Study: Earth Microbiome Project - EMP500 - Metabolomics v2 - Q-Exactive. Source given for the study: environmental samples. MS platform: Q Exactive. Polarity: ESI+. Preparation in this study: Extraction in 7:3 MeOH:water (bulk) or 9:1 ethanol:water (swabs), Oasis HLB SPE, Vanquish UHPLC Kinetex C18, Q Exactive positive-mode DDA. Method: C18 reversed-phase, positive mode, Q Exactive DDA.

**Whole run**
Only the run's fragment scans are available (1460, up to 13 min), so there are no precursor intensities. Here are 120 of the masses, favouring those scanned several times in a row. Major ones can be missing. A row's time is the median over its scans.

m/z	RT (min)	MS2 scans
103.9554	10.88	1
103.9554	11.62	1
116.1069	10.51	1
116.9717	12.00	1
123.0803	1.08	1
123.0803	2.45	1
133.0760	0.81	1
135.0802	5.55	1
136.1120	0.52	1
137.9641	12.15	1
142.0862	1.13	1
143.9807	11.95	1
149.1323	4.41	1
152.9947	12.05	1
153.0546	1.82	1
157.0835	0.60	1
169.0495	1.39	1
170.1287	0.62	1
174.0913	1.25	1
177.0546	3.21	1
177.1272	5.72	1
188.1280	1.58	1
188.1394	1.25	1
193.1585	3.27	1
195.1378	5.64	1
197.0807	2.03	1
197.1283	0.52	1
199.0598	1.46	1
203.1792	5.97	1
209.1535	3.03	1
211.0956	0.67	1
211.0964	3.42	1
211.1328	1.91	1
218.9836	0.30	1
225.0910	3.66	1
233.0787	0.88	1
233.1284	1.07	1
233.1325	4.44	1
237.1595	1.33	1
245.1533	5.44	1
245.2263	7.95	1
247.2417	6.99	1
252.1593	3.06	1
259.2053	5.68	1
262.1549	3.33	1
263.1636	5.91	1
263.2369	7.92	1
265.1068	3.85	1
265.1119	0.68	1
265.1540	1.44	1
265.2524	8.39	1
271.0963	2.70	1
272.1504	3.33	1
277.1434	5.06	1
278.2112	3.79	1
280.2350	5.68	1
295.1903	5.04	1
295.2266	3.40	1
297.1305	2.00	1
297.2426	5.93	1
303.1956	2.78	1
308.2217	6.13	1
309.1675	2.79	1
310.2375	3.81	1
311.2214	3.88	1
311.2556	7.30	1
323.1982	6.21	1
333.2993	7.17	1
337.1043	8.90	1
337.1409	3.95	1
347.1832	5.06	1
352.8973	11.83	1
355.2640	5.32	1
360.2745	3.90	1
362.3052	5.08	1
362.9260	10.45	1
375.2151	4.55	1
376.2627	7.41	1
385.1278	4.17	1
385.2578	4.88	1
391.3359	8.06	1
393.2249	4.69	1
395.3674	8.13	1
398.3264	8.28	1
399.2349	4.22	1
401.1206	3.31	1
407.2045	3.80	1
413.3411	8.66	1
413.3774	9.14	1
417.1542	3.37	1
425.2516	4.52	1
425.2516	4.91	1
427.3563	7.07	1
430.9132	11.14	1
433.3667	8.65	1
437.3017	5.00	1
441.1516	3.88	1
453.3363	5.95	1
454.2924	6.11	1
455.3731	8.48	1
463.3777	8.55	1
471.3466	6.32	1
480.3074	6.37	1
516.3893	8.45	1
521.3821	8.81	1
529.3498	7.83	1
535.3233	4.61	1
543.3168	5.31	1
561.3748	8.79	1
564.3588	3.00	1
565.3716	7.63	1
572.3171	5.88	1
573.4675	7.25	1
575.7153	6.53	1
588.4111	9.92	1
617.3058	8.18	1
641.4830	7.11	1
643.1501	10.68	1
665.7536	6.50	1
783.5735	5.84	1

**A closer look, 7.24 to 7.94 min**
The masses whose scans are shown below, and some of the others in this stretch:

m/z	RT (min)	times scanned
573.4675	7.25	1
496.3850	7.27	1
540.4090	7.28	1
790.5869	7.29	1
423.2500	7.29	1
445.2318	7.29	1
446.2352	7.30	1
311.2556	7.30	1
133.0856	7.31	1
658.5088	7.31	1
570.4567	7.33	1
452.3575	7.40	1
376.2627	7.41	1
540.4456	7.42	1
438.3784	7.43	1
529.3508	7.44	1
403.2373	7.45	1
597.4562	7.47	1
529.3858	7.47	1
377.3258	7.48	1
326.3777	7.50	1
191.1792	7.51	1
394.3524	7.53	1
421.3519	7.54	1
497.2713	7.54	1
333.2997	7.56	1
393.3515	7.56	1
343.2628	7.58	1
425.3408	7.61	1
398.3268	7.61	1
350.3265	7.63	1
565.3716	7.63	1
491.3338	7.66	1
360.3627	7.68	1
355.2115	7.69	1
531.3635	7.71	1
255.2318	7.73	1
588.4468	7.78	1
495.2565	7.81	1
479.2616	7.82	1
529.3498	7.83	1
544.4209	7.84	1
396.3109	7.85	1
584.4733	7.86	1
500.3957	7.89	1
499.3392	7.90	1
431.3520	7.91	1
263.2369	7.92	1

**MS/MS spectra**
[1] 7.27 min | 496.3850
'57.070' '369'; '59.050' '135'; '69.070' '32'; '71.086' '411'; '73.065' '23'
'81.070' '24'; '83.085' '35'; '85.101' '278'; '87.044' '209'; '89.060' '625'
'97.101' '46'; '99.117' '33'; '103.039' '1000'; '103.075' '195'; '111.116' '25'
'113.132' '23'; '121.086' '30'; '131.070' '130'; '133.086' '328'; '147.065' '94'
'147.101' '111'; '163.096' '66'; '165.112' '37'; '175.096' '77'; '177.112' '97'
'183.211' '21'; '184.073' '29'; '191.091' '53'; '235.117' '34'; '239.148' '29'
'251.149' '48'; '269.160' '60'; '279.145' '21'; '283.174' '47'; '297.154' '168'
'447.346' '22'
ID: Tentatively CCCCCCCCCCCCCOCCOCCOCCOCCOCCOCC(=O)O or a related isomer (C25H50O8, [M+NH4]+). Estimated probability 0.60. Likely class: Carboxylic acids and derivatives.
Assigned peaks:
57.070 C4H9+
59.050 C3H7O+
71.086 C5H11+
85.101 C6H13+
87.044 C4H7O2+
89.060 C4H9O2+
97.101 C7H13+
103.039 C4H7O3+
103.075 C5H11O2+
131.070 C6H11O3+
133.086 C6H13O3+
147.065 C6H11O4+
147.101 C7H15O3+
163.096 C7H15O4+
175.096 C8H15O4+
177.112 C8H17O4+
191.091 C8H15O5+
251.149 C11H23O6+
269.160 C11H25O7+
297.154 C12H25O8+

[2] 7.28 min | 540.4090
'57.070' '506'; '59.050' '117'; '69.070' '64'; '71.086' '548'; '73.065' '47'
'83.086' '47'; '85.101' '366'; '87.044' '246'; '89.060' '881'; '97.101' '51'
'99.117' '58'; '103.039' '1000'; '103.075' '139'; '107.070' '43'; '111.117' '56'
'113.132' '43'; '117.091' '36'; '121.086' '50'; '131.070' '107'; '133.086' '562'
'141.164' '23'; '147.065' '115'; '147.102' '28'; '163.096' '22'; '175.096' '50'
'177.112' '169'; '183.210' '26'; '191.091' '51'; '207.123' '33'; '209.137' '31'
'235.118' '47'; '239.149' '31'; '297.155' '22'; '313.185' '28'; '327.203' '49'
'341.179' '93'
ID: Tentatively CCCCCCCCCCCCCOCCOCCOCCOCCOCCOCCOCC(=O)O or a related isomer (C27H54O9, [M+NH4]+). Estimated probability 0.68. Likely class: Carboxylic acids and derivatives.
Assigned peaks:
57.070 C4H9+
59.050 C3H7O+
69.070 C5H9+
71.086 C5H11+
73.065 C4H9O+
83.086 C6H11+
85.101 C6H13+
87.044 C4H7O2+
89.060 C4H9O2+
97.101 C7H13+
99.117 C7H15+
103.039 C4H7O3+
103.075 C5H11O2+
107.070 C4H11O3+
111.117 C8H15+
113.132 C8H17+
121.086 C5H13O3+
131.070 C6H11O3+
133.086 C6H13O3+
147.065 C6H11O4+
175.096 C8H15O4+
177.112 C8H17O4+
191.091 C8H15O5+
235.118 C10H19O6+
341.179 C14H29O9+

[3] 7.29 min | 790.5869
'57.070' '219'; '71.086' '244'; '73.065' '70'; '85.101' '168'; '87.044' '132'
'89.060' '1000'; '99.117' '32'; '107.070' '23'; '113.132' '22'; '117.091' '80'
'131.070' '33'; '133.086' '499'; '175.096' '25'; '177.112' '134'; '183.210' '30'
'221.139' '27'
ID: Likely formula C39H80O14 ([M+NH4]+, ion C39H84NO14+). Estimated probability 0.90. Likely class: Organooxygen compounds.
Assigned peaks:
57.070 C4H9+
71.086 C5H11+
73.065 C4H9O+
85.101 C6H13+
87.044 C4H7O2+
89.060 C4H9O2+
117.091 C6H13O2+
133.086 C6H13O3+
177.112 C8H17O4+
Structure candidates for C39H80O14 [M+NH4]+, most likely first:
CCCCCCCCCCCCCOCCOCCOCCOCCOCCOCCOCCOCCOCCOCCOCCOCCOCCO (0.26)
CC(C)CCCCCCCCCCOCCOCCOCCOCCOCCOCCOCCOCCOCCOCCOCCOCCOCCO (0.05)
something else (0.69)

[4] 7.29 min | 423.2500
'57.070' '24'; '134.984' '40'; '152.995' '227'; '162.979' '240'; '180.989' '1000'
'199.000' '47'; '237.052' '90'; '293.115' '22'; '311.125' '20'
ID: [M+H]+ of C20H39O7P; best candidate, uncertain: dibutyl 2-dibutoxyphosphorylbutanedioate, CCCCOC(=O)CC(C(=O)OCCCC)P(=O)(OCCCC)OCCCC. Estimated probability 0.64. Likely class: Organic phosphonic acids and derivatives.
Assigned peaks:
134.984 C3H4O4P+
152.995 C3H6O5P+
162.979 C4H4O5P+
180.989 C4H6O6P+
199.000 C4H8O7P+
237.052 C8H14O6P+
Structure candidates for C20H39O7P [M+H]+, most likely first:
dibutyl 2-dibutoxyphosphorylbutanedioate, CCCCOC(=O)CC(C(=O)OCCCC)P(=O)(OCCCC)OCCCC (0.64)
something else (0.36)

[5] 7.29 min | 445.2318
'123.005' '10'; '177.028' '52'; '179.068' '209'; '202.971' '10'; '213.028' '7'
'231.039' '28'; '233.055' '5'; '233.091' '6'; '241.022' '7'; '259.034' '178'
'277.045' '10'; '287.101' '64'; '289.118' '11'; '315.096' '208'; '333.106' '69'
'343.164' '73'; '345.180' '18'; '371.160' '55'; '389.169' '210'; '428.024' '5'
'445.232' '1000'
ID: Appears at about the same time as scan 4, and the two masses fit one molecule, C20H39O7P, as [M+H]+ there and [M+Na]+ here. [M+Na]+ of C20H39O7P; best candidate, uncertain: dibutyl 2-dibutoxyphosphorylbutanedioate, CCCCOC(=O)CC(C(=O)OCCCC)P(=O)(OCCCC)OCCCC. Estimated probability 0.54. Likely class: Organic phosphonic acids and derivatives.
Assigned peaks:
123.005 C4H4NaO3+
177.028 C4H11NaO4P+
179.068 C8H12NaO3+
202.971 C4H5NaO6P+
231.039 C7H13NaO5P+
259.034 C8H13NaO6P+
277.045 C8H15NaO7P+
287.101 C11H21NaO5P+
289.118 C11H23NaO5P+
315.096 C12H21NaO6P+
333.106 C12H23NaO7P+
343.164 C15H29NaO5P+
345.180 C15H31NaO5P+
371.160 C16H29NaO6P+
389.169 C16H31NaO7P+
445.232 C20H39NaO7P+ (precursor)
Structure candidates for C20H39O7P [M+Na]+, most likely first:
dibutyl 2-dibutoxyphosphorylbutanedioate, CCCCOC(=O)CC(C(=O)OCCCC)P(=O)(OCCCC)OCCCC (0.54)
CC(C)COC(=O)CC(C(=O)OCC(C)C)P(=O)(OCC(C)C)OCC(C)C (in silico) (0.06)
something else (0.40)

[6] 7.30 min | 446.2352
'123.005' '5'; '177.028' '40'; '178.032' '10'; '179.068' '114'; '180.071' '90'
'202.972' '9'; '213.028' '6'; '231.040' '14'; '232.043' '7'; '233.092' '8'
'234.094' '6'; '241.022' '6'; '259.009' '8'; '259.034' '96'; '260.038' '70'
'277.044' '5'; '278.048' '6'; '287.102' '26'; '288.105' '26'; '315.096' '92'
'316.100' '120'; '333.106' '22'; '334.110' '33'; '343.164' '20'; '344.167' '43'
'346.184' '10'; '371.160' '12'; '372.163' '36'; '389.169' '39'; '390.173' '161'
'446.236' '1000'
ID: Ion formula C20H39NaO7P+; adduct and structure open. What was isolated is the M+1 isotope of that ion.

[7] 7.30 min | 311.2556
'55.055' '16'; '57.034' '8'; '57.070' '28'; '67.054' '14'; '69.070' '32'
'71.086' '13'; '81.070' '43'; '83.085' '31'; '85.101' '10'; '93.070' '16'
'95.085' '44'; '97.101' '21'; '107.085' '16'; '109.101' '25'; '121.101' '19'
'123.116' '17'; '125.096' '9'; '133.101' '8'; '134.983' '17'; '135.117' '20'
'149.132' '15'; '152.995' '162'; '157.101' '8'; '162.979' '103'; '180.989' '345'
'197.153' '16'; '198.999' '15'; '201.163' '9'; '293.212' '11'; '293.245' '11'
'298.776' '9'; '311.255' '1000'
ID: Ion formula C17H36NaO3+; adduct and structure open. Another ion of the same compound would help confirm this.

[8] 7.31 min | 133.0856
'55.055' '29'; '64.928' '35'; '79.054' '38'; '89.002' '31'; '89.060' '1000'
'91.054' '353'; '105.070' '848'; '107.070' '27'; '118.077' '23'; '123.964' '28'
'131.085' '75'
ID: Ion formula C6H13O3+; adduct and structure open. May be an in-source fragment.

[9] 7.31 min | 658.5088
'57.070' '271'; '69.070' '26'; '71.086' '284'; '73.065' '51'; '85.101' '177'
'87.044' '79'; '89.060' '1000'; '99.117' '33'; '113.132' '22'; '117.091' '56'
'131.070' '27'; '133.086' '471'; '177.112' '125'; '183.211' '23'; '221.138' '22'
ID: Tentatively C13-Alcohol-10-ethoxylate, CCCCCCCCCCCCCOCCOCCOCCOCCOCCOCCOCCOCCOCCOCCO or a related isomer (C33H68O11, [M+NH4]+). Estimated probability 0.53. Likely class: Organooxygen compounds.
Assigned peaks:
57.070 C4H9+
71.086 C5H11+
73.065 C4H9O+
85.101 C6H13+
87.044 C4H7O2+
89.060 C4H9O2+
117.091 C6H13O2+
133.086 C6H13O3+
177.112 C8H17O4+
Structure candidates for C33H68O11 [M+NH4]+, most likely first:
C13-Alcohol-10-ethoxylate, CCCCCCCCCCCCCOCCOCCOCCOCCOCCOCCOCCOCCOCCOCCO (0.38)
CC(C)CCCCCCCCCCOCCOCCOCCOCCOCCOCCOCCOCCOCCOCCO (0.04)
something else (0.58)

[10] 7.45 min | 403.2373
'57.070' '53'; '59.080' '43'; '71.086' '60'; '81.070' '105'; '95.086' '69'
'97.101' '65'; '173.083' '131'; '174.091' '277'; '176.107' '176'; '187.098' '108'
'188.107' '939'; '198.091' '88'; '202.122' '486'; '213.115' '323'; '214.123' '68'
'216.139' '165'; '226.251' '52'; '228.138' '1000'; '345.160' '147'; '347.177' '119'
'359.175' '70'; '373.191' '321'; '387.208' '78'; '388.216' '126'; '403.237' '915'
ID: Ion formula probably C26H31N2O2+. Estimated probability 0.88.
Assigned peaks:
57.070 C4H9+
71.086 C5H11+
81.070 C6H9+
95.086 C7H11+
97.101 C7H13+
173.083 C11H11NO+•
174.091 C11H12NO+
176.107 C11H14NO+
187.098 C12H13NO+•
188.107 C12H14NO+
198.091 C13H12NO+
202.122 C13H16NO+
213.115 C14H15NO+•
214.123 C14H16NO+
216.139 C14H18NO+
228.138 C15H18NO+
345.160 C22H21N2O2+
359.175 C23H23N2O2+
373.191 C24H25N2O2+
403.237 C26H31N2O2+ (precursor)

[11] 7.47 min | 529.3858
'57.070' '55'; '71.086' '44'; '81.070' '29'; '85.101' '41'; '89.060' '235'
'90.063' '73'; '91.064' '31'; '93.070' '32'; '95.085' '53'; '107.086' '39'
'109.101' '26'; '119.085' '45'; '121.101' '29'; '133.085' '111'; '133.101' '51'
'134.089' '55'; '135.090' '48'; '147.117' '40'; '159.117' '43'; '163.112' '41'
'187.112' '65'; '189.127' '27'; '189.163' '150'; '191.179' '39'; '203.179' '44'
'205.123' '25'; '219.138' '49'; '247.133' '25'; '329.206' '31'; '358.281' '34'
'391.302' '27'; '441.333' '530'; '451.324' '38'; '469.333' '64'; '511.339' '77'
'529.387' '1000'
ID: Small ions: 163.112 C11H15O+, 147.117 C11H15+, 133.101 C10H13+, 133.085 C6H13O3+, 121.101 C9H13+, 119.085 C9H11+, 107.086 C8H11+, 95.085 C7H11+, 93.070 C7H9+, 89.060 C4H9O2+, 85.101 C6H13+, 81.070 C6H9+, 71.086 C5H11+, 57.070 C4H9+. Commonly read as 133.085 (polyethylene glycol unit), 89.060 (polyethylene glycol unit), though other structures fit. Formula: undetermined. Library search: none.

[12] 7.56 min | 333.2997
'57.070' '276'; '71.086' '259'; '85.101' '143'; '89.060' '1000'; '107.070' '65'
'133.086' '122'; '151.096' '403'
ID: Tentatively 2-[2-(2-tridecoxyethoxy)ethoxy]ethanol, CCCCCCCCCCCCCOCCOCCOCCO or a related isomer (C19H40O4, [M+H]+). Estimated probability 0.65. Likely class: Organooxygen compounds.
Assigned peaks:
57.070 C4H9+
71.086 C5H11+
85.101 C6H13+
107.070 C4H11O3+
151.096 C6H15O4+

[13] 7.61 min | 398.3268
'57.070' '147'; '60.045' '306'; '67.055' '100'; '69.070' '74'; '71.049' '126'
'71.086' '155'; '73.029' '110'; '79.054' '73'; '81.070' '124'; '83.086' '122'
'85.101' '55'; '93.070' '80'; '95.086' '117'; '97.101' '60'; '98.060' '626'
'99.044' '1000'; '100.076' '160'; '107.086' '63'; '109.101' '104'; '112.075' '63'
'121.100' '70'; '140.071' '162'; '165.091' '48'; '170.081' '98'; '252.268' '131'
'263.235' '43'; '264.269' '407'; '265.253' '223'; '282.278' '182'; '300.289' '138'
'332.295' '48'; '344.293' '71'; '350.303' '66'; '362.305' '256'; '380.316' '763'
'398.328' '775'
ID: Ion formula probably C23H44NO4+. Estimated probability 0.89.
Assigned peaks:
57.070 C4H9+
60.045 C2H6NO+
67.055 C5H7+
69.070 C5H9+
71.049 C4H7O+
71.086 C5H11+
73.029 C3H5O2+
79.054 C6H7+
81.070 C6H9+
83.086 C6H11+
85.101 C6H13+
93.070 C7H9+
95.086 C7H11+
97.101 C7H13+
98.060 C5H8NO+
99.044 C5H7O2+
100.076 C5H10NO+
107.086 C8H11+
109.101 C8H13+
112.075 C6H10NO+
121.100 C9H13+
140.071 C7H10NO2+
165.091 C10H13O2+
170.081 C8H12NO3+
252.268 C17H34N+
264.269 C18H34N+
265.253 C18H33O+
282.278 C18H36NO+
300.289 C18H38NO2+
332.295 C22H38NO+
344.293 C23H38NO+
362.305 C23H40NO2+
380.316 C23H42NO3+
398.328 C23H44NO4+ (precursor)

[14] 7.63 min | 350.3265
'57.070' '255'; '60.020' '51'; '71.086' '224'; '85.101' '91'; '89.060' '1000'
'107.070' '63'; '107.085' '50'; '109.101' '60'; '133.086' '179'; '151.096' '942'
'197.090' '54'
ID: Comes out with scan 12, and together they fit one molecule, C19H40O4, as [M+H]+ there and [M+NH4]+ here. Tentatively 2-[2-(2-tridecoxyethoxy)ethoxy]ethanol, CCCCCCCCCCCCCOCCOCCOCCO or a related isomer (C19H40O4, [M+NH4]+). Estimated probability 0.57. Likely class: Organooxygen compounds.
Assigned peaks:
57.070 C4H9+
71.086 C5H11+
85.101 C6H13+
107.070 C4H11O3+
107.085 C8H11+
109.101 C8H13+
151.096 C6H15O4+

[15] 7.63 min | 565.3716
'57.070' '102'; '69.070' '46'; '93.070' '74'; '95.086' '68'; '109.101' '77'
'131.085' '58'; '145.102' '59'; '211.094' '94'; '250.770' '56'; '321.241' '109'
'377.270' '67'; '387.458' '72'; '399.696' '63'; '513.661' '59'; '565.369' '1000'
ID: Ion formula probably C30H54NaO8+. Another ion of the same compound would help confirm this. Estimated probability 0.59.
Assigned peaks:
57.070 C4H9+
69.070 C5H9+
93.070 C7H9+
95.086 C7H11+
109.101 C8H13+
131.085 C10H11+
211.094 C9H16NaO4+
565.369 C30H54NaO8+ (precursor)

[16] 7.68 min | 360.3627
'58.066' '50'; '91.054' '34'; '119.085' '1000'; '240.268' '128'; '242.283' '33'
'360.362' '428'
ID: Tentatively (4-ethylphenyl)methyl-dimethyl-tetradecylazanium, CCCCCCCCCCCCCC[N+](C)(C)Cc1ccc(CC)cc1 or a related isomer (C25H46N, [M]+). Estimated probability 0.62. Likely class: Benzene and substituted derivatives.
Assigned peaks:
58.066 C3H8N+
119.085 C9H11+
240.268 C16H34N+
360.362 C25H46N+ (precursor)

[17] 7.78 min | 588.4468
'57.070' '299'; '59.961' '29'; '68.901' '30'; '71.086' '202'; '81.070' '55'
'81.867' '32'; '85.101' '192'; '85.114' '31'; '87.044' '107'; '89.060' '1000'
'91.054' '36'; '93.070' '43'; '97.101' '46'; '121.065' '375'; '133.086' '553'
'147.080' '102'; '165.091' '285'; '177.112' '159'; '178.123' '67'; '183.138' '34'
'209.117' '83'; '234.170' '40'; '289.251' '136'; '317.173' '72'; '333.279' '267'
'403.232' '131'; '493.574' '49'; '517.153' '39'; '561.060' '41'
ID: Tentatively CCCCCCCCCCCCc1ccc(OCCOCCOCCOCCOCCOCCOCCO)cc1 or a related isomer (C32H58O8, [M+NH4]+). Estimated probability 0.52.
Assigned peaks:
57.070 C4H9+
71.086 C5H11+
81.070 C6H9+
85.101 C6H13+
87.044 C4H7O2+
93.070 C7H9+
97.101 C7H13+
121.065 C8H9O+
147.080 C10H11O+
165.091 C10H13O2+
178.123 C11H16NO+
209.117 C12H17O3+
234.170 C11H24NO4+
289.251 C20H33O+
403.232 C20H35O8+
Structure candidates for C32H58O8 [M+NH4]+, most likely first:
CCCCCCCCCCCCc1ccc(OCCOCCOCCOCCOCCOCCOCCO)cc1 (0.09)
CCCCCCCCCCC(C)c1ccc(OCCOCCOCCOCCOCCOCCOCCO)cc1 (in silico) (0.03)
something else (0.88)

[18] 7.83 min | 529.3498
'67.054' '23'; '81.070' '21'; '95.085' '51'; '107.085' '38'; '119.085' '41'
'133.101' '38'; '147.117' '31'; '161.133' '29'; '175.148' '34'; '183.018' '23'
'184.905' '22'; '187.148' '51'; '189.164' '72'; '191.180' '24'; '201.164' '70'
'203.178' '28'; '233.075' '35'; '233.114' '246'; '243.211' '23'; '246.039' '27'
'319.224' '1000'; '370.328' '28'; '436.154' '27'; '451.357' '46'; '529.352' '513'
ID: Likely formula C30H50O6 ([M+Na]+, ion C30H50NaO6+). Estimated probability 0.77.
Assigned peaks:
95.085 C7H11+
119.085 C9H11+
187.148 C14H19+
189.164 C14H21+
201.164 C15H21+
233.114 C12H18NaO3+
319.224 C18H32NaO3+
529.352 C30H50NaO6+ (precursor)

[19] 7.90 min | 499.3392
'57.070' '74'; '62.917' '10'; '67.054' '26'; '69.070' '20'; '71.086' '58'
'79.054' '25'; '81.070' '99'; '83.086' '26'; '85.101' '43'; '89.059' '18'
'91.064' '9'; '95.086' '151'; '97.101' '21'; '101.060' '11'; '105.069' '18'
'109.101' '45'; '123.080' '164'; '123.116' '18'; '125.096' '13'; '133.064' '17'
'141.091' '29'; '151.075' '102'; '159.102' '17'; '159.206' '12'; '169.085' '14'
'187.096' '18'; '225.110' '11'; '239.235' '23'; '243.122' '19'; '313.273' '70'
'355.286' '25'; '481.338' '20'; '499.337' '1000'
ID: Likely formula C29H48O5 ([M+Na]+, ion C29H48NaO5+). A better scan would help confirm this. Estimated probability 0.84.
Assigned peaks:
57.070 C4H9+
67.054 C5H7+
69.070 C5H9+
71.086 C5H11+
79.054 C6H7+
81.070 C6H9+
83.086 C6H11+
85.101 C6H13+
95.086 C7H11+
97.101 C7H13+
101.060 C5H9O2+
105.069 C8H9+
109.101 C8H13+
123.080 C8H11O+
123.116 C9H15+
125.096 C8H13O+
133.064 C9H9O+
141.091 C8H13O2+
151.075 C9H11O2+
159.102 C8H15O3+
169.085 C9H13O3+
187.096 C9H15O4+
225.110 C10H18NaO4+
243.122 C12H19O5+
313.273 C19H37O3+
499.337 C29H48NaO5+ (precursor)

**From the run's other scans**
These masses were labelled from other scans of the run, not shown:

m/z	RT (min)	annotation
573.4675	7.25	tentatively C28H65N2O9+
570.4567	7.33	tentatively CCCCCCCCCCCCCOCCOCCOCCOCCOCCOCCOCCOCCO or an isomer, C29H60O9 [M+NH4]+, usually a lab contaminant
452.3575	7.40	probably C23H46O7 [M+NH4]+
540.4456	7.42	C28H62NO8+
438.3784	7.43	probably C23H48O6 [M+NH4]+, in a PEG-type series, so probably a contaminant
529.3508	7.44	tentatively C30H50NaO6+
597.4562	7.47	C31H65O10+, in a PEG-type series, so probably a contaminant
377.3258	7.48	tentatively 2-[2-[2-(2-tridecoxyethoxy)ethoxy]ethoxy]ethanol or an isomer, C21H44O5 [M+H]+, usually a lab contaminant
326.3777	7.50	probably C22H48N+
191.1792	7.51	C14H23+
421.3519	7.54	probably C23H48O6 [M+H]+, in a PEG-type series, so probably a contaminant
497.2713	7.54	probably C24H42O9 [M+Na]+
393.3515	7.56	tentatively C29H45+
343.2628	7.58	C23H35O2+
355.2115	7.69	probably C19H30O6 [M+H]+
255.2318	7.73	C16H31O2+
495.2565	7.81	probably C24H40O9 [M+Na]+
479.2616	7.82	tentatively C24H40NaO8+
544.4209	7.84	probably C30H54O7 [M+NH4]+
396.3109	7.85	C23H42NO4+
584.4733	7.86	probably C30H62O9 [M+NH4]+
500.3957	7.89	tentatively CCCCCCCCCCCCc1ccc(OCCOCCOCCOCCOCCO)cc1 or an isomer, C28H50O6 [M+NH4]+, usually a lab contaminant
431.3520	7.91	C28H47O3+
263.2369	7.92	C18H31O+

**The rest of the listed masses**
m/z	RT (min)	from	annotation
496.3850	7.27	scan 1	tentatively CCCCCCCCCCCCCOCCOCCOCCOCCOCCOCC(=O)O or an isomer, C25H50O8 [M+NH4]+, usually a lab contaminant
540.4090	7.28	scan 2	tentatively CCCCCCCCCCCCCOCCOCCOCCOCCOCCOCCOCC(=O)O or an isomer, C27H54O9 [M+NH4]+, usually a lab contaminant
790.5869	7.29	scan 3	probably C39H80O14 [M+NH4]+
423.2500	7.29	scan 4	tentatively dibutyl 2-dibutoxyphosphorylbutanedioate, C20H39O7P [M+H]+, usually a lab contaminant
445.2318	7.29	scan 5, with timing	probably [M+Na]+ of the molecule that gives 423.2500 (tentatively dibutyl 2-dibutoxyphosphorylbutanedioate), usually a lab contaminant
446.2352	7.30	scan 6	perhaps an isotope peak of C20H39NaO7P+
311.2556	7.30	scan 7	probably C17H36NaO3+
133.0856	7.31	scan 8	probably C6H13O3+
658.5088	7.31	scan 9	tentatively C13-Alcohol-10-ethoxylate or an isomer, C33H68O11 [M+NH4]+, usually a lab contaminant
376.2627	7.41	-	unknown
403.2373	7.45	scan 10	tentatively C26H31N2O2+
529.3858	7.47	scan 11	unknown
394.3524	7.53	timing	probably [M+NH4]+ of the molecule that gives 377.3258 (C21H44O5), usually a lab contaminant
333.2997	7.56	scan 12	tentatively 2-[2-(2-tridecoxyethoxy)ethoxy]ethanol or an isomer, C19H40O4 [M+H]+, usually a lab contaminant
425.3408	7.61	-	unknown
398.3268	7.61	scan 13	tentatively C23H44NO4+
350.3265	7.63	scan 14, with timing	probably [M+NH4]+ of the molecule that gives 333.2997 (tentatively 2-[2-(2-tridecoxyethoxy)ethoxy]ethanol or an isomer), usually a lab contaminant
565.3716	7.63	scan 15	tentatively C30H54NaO8+
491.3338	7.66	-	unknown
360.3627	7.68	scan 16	tentatively (4-ethylphenyl)methyl-dimethyl-tetradecylazanium or an isomer, C25H46N [M]+, usually a lab contaminant
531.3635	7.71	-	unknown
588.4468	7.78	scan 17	tentatively CCCCCCCCCCCCc1ccc(OCCOCCOCCOCCOCCOCCOCCO)cc1 or an isomer, C32H58O8 [M+NH4]+, usually a lab contaminant
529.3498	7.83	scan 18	probably C30H50O6 [M+Na]+
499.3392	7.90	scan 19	probably C29H48O5 [M+Na]+

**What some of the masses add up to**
- At 7.29 min, 2 masses probably come from one molecule, tentatively dibutyl 2-dibutoxyphosphorylbutanedioate (C20H39O7P), usually a lab contaminant: 423.2500 [M+H]+ and 445.2318 [M+Na]+.
- At 7.48 min, 2 masses probably come from one molecule, tentatively 2-[2-[2-(2-tridecoxyethoxy)ethoxy]ethoxy]ethanol or an isomer (C21H44O5), usually a lab contaminant: 377.3258 [M+H]+ and 394.3524 [M+NH4]+.
- At 7.56 min, 2 masses probably come from one molecule, tentatively 2-[2-(2-tridecoxyethoxy)ethoxy]ethanol or an isomer (C19H40O4), usually a lab contaminant: 333.2997 [M+H]+ and 350.3265 [M+NH4]+.